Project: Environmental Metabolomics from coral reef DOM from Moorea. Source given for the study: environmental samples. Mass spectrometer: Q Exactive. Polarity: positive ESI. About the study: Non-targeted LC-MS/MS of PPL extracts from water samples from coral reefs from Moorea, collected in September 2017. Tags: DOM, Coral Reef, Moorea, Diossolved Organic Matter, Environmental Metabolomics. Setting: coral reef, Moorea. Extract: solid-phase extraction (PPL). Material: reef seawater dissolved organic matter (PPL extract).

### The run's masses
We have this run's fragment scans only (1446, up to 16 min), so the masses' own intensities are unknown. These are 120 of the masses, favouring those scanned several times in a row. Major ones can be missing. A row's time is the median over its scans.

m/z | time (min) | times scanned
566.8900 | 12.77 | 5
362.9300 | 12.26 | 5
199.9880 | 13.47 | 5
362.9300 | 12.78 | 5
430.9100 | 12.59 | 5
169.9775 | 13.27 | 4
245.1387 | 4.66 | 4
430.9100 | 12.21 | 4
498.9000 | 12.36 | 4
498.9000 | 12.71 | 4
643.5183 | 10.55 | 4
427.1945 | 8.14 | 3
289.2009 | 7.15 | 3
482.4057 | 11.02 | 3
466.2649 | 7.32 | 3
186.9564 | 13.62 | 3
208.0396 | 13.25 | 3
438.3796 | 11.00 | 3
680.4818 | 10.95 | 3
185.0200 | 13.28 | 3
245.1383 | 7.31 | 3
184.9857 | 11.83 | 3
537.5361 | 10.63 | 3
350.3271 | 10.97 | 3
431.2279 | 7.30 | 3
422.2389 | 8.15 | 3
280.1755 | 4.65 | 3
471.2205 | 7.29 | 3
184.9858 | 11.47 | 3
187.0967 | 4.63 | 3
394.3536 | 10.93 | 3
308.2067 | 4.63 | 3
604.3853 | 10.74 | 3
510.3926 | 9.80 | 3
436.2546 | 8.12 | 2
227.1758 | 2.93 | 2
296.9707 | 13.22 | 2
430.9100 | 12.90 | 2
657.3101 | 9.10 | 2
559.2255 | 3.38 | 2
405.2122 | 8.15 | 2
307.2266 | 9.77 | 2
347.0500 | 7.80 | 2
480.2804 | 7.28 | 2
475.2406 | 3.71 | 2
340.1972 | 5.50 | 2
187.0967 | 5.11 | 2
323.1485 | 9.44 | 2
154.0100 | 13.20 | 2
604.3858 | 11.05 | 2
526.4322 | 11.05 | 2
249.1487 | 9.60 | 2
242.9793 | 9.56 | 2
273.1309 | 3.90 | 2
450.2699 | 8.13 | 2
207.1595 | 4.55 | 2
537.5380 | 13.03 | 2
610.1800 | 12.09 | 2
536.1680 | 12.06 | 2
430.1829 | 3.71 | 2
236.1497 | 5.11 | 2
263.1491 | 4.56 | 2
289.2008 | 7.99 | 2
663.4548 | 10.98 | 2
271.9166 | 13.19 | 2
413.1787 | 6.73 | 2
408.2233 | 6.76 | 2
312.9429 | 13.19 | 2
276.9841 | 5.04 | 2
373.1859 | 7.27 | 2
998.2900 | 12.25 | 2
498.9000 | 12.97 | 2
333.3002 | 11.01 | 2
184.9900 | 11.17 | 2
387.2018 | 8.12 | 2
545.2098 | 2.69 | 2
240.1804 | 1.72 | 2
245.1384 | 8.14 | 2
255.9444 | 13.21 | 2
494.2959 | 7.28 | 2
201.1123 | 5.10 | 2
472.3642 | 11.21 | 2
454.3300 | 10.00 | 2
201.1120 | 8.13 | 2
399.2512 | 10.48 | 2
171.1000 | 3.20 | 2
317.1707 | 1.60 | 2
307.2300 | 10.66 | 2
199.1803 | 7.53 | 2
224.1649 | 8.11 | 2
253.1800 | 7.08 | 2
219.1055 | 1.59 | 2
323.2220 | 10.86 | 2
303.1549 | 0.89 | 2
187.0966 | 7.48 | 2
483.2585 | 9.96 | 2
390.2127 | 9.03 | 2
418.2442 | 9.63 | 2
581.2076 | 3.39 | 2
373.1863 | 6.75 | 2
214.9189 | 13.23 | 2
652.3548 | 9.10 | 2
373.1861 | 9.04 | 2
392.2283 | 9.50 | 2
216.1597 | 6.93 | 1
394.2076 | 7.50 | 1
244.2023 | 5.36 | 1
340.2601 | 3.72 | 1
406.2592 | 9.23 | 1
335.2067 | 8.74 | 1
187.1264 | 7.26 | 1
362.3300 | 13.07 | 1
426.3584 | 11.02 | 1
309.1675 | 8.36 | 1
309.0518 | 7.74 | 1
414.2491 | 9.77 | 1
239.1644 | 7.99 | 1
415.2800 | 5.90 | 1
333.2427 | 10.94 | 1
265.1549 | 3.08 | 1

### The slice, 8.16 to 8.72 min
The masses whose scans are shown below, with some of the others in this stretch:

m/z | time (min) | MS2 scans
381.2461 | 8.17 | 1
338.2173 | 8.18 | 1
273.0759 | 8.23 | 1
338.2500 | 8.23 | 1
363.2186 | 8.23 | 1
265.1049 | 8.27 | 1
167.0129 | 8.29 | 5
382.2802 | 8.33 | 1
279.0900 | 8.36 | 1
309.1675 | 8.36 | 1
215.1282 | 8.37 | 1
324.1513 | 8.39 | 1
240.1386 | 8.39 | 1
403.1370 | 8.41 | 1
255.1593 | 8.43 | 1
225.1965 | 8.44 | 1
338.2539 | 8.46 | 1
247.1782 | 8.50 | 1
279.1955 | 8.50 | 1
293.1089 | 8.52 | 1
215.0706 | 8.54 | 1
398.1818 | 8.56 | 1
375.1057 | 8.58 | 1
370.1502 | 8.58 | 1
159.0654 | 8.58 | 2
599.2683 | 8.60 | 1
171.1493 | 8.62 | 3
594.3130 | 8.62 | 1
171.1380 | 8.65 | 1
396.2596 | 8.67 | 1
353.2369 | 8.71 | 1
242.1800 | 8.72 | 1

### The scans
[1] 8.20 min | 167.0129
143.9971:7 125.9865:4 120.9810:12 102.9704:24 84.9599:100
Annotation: Likely inorganic or metal-containing ion.

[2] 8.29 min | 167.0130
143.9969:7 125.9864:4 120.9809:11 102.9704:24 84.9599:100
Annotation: Likely inorganic or metal-containing ion.

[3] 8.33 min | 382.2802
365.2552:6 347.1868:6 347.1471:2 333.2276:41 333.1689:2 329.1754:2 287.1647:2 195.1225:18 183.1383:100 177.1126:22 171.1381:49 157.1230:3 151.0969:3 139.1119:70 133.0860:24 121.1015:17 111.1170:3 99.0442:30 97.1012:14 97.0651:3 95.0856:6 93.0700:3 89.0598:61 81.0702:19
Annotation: Likely formula C18H36O7 ([M+NH4]+, ion C18H40NO7+). Likely class: Fatty Acyls.
Fragment ions:
  m/z 365.2552 C18H37O7+ (NH3 lost)
  m/z 333.2276 C17H33O6+
  m/z 195.1225 C8H19O5+
  m/z 183.1383 C11H19O2+
  m/z 177.1126 C8H17O4+
  m/z 171.1381 C10H19O2+
  m/z 139.1119 C9H15O+
  m/z 133.0860 C6H13O3+
  m/z 121.1015 C9H13+
  m/z 99.0442 C5H7O2+
  m/z 97.1012 C7H13+
  m/z 95.0856 C7H11+
  m/z 89.0598 C4H9O2+
  m/z 81.0702 C6H9+

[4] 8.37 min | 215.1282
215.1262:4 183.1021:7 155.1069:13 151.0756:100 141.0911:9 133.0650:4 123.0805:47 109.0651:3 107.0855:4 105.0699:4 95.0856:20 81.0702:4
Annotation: Likely formula C11H18O4 ([M+H]+, ion C11H19O4+). Likely class: Fatty Acyls.
Ranked candidates for C11H18O4 [M+H]+:
  COC(=O)CCC=CCCCC(=O)OC (in silico) (0.11)
  dimethyl 2-(4-methylpent-4-enyl)propanedioate, C=C(C)CCCC(C(=O)OC)C(=O)OC (0.09)
  dimethyl (Z)-3-methyloct-2-enedioate, COC(=O)C=C(C)CCCCC(=O)OC (0.04)
  none of these (0.76)
Fragment ions:
  m/z 215.1262 C11H19O4+ precursor
  m/z 183.1021 C10H15O3+ (CH4O lost)
  m/z 155.1069 C9H15O2+ (C2H4O2 lost)
  m/z 151.0756 C9H11O2+
  m/z 141.0911 C8H13O2+ (C3H6O2 lost)
  m/z 133.0650 C9H9O+
  m/z 123.0805 C8H11O+ (C3H8O3 lost)
  m/z 107.0855 C8H11+
  m/z 95.0856 C7H11+
  m/z 81.0702 C6H9+

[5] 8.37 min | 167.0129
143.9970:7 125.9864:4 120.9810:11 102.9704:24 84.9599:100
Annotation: Likely inorganic or metal-containing ion.

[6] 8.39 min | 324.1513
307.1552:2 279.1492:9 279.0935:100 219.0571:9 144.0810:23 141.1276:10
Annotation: Best ion formula, uncertain: C19H19FN3O+.
Fragment ions:
  m/z 279.1492 C18H19N2O+ (CFN lost)
  m/z 279.0935 C17H12FN2O+ (C2H7N lost)
  m/z 144.0810 C10H10N+

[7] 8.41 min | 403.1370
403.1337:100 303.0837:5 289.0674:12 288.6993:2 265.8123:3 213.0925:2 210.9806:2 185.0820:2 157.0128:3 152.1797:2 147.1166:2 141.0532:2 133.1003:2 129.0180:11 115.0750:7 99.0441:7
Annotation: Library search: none. Tentative formulas, best first: C19H22F3O6+, score 0.33. Fragments with one fitting formula: 147.1166 C11H15+, 99.0441 C5H7O2+.

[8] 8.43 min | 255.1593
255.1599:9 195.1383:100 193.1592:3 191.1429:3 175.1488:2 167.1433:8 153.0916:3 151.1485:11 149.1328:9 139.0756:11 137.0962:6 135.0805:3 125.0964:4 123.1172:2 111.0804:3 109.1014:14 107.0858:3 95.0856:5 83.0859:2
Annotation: Ion formula C14H23O4+; adduct and structure open.
Fragment ions:
  m/z 255.1599 C14H23O4+ precursor
  m/z 195.1383 C12H19O2+ (C2H4O2 lost)
  m/z 167.1433 C11H19O+ (C3H4O3 lost)
  m/z 151.1485 C11H19+
  m/z 149.1328 C11H17+
  m/z 139.0756 C8H11O2+
  m/z 137.0962 C9H13O+
  m/z 125.0964 C8H13O+
  m/z 109.1014 C8H13+
  m/z 95.0856 C7H11+

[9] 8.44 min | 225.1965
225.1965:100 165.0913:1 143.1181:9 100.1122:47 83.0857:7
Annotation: Best structure, with high confidence: Dicyclohexylurea, O=C(NC1CCCCC1)NC1CCCCC1 (C13H24N2O, [M+H]+). Likely class: Organic carbonic acids and derivatives.
Ranked candidates for C13H24N2O [M+H]+:
  Dicyclohexylurea, O=C(NC1CCCCC1)NC1CCCCC1 (0.98)
  none of these (0.02)
Fragment ions:
  m/z 225.1965 C13H25N2O+ precursor
  m/z 143.1181 C7H15N2O+ from *NC(=O)NC1CCCCC1
  m/z 100.1122 C6H14N+ from *NC1CCCCC1
  m/z 83.0857 C6H11+ from *C1CCCCC1

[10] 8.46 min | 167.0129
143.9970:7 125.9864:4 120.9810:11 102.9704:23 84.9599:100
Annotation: Likely inorganic or metal-containing ion.

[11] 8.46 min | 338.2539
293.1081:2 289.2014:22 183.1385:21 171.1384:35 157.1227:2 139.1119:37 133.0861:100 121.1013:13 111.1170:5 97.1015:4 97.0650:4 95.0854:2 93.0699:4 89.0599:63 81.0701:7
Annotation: Likely formula C16H32O6 ([M+NH4]+, ion C16H36NO6+). Likely class: Fatty Acyls.
Fragment ions:
  m/z 289.2014 C15H29O5+
  m/z 183.1385 C11H19O2+
  m/z 171.1384 C10H19O2+
  m/z 139.1119 C9H15O+
  m/z 133.0861 C6H13O3+
  m/z 121.1013 C9H13+
  m/z 111.1170 C8H15+
  m/z 97.1015 C7H13+
  m/z 93.0699 C7H9+
  m/z 89.0599 C4H9O2+
  m/z 81.0701 C6H9+

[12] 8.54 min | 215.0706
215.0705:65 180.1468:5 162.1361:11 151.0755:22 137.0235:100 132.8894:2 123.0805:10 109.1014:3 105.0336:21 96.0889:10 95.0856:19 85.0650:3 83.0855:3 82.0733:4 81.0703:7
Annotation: Likely formula C13H10O3 ([M+H]+, ion C13H11O3+).
Fragment ions:
  m/z 215.0705 C13H11O3+ precursor
  m/z 137.0235 C7H5O3+ (C6H6 lost)
  m/z 105.0336 C7H5O+

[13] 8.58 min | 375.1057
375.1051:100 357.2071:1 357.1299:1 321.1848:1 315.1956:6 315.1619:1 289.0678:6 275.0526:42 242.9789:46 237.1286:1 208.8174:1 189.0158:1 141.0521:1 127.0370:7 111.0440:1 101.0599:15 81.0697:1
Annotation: Likely formula C17H20O8 ([M+Na]+, ion C17H20NaO8+).
Fragment ions:
  m/z 375.1051 C17H20NaO8+ precursor
  m/z 289.0678 C13H14NaO6+ (C4H6O2 lost)
  m/z 275.0526 C12H12NaO6+
  m/z 127.0370 C4H8NaO3+
  m/z 101.0599 C5H9O2+

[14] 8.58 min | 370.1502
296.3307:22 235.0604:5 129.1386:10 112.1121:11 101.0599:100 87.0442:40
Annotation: Elutes with scan 13, and the two masses fit one molecule, C17H20O8, as [M+Na]+ there and [M+NH4]+ here. That would make the ion C17H24NO8+.
Fragment ions:
  m/z 235.0604 C12H11O5+
  m/z 112.1121 C7H14N+
  m/z 101.0599 C5H9O2+
  m/z 87.0442 C4H7O2+

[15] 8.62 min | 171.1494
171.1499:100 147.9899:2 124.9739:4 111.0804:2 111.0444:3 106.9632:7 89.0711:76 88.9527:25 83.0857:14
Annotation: Likely formula C9H18N2O ([M+H]+, ion C9H19N2O+). This scan alone may not settle the call.
Fragment ions:
  m/z 171.1499 C9H19N2O+ precursor
  m/z 89.0711 C3H9N2O+ (C6H10 lost)
  m/z 83.0857 C6H11+ (C3H8N2O lost)

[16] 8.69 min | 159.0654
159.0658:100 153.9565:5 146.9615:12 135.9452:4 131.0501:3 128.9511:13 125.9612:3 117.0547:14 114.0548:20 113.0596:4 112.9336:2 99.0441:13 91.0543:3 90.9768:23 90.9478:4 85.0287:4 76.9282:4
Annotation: Best ion formula, uncertain: C7H11O4+. The call may need more than this one scan.

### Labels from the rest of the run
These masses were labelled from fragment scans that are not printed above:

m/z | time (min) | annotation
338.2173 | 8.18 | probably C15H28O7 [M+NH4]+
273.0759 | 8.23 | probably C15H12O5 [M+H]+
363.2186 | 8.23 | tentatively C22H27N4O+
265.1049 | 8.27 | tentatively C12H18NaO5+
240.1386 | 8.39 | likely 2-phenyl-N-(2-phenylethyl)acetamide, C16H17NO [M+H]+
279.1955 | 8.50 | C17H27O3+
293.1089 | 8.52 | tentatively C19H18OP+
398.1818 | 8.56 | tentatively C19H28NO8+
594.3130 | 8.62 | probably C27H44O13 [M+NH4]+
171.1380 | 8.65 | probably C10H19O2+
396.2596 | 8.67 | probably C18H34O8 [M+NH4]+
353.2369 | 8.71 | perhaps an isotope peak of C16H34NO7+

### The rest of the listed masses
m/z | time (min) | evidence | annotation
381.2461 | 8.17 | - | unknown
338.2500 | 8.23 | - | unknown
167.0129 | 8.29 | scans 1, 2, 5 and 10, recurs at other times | probably an inorganic or metal-containing ion (perhaps background, or a peak's tail)
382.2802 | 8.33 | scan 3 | probably C18H36O7 [M+NH4]+
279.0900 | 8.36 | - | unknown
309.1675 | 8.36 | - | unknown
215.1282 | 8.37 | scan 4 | probably C11H18O4 [M+H]+
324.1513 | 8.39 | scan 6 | tentatively C19H19FN3O+
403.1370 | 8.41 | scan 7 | unknown
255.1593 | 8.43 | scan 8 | C14H23O4+
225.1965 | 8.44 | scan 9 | Dicyclohexylurea, C13H24N2O [M+H]+, usually a lab contaminant
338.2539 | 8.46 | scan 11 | probably C16H32O6 [M+NH4]+
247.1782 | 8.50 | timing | probably [M+Na]+ of the molecule that gives 225.1965 (Dicyclohexylurea), usually a lab contaminant
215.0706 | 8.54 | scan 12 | probably C13H10O3 [M+H]+
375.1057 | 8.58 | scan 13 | probably C17H20O8 [M+Na]+
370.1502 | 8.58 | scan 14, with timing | probably [M+NH4]+ of the molecule that gives 375.1057 (C17H20O8)
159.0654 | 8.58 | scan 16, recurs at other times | tentatively C7H11O4+ (perhaps background, or a peak's tail)
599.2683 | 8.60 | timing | probably [M+Na]+ of the molecule that gives 594.3130 (C27H44O13)
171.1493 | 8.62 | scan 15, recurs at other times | probably C9H18N2O [M+H]+ (perhaps background, or a peak's tail)
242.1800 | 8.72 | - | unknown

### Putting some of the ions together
- At 8.44 min, 2 masses probably come from one molecule, Dicyclohexylurea (C13H24N2O), usually a lab contaminant: 225.1965 [M+H]+ and 247.1782 [M+Na]+.
- At 8.58 min, 2 masses probably come from one molecule, C17H20O8: 375.1057 [M+Na]+ and 370.1502 [M+NH4]+.
- At 8.62 min, 2 masses probably come from one molecule, C27H44O13: 594.3130 [M+NH4]+ and 599.2683 [M+Na]+.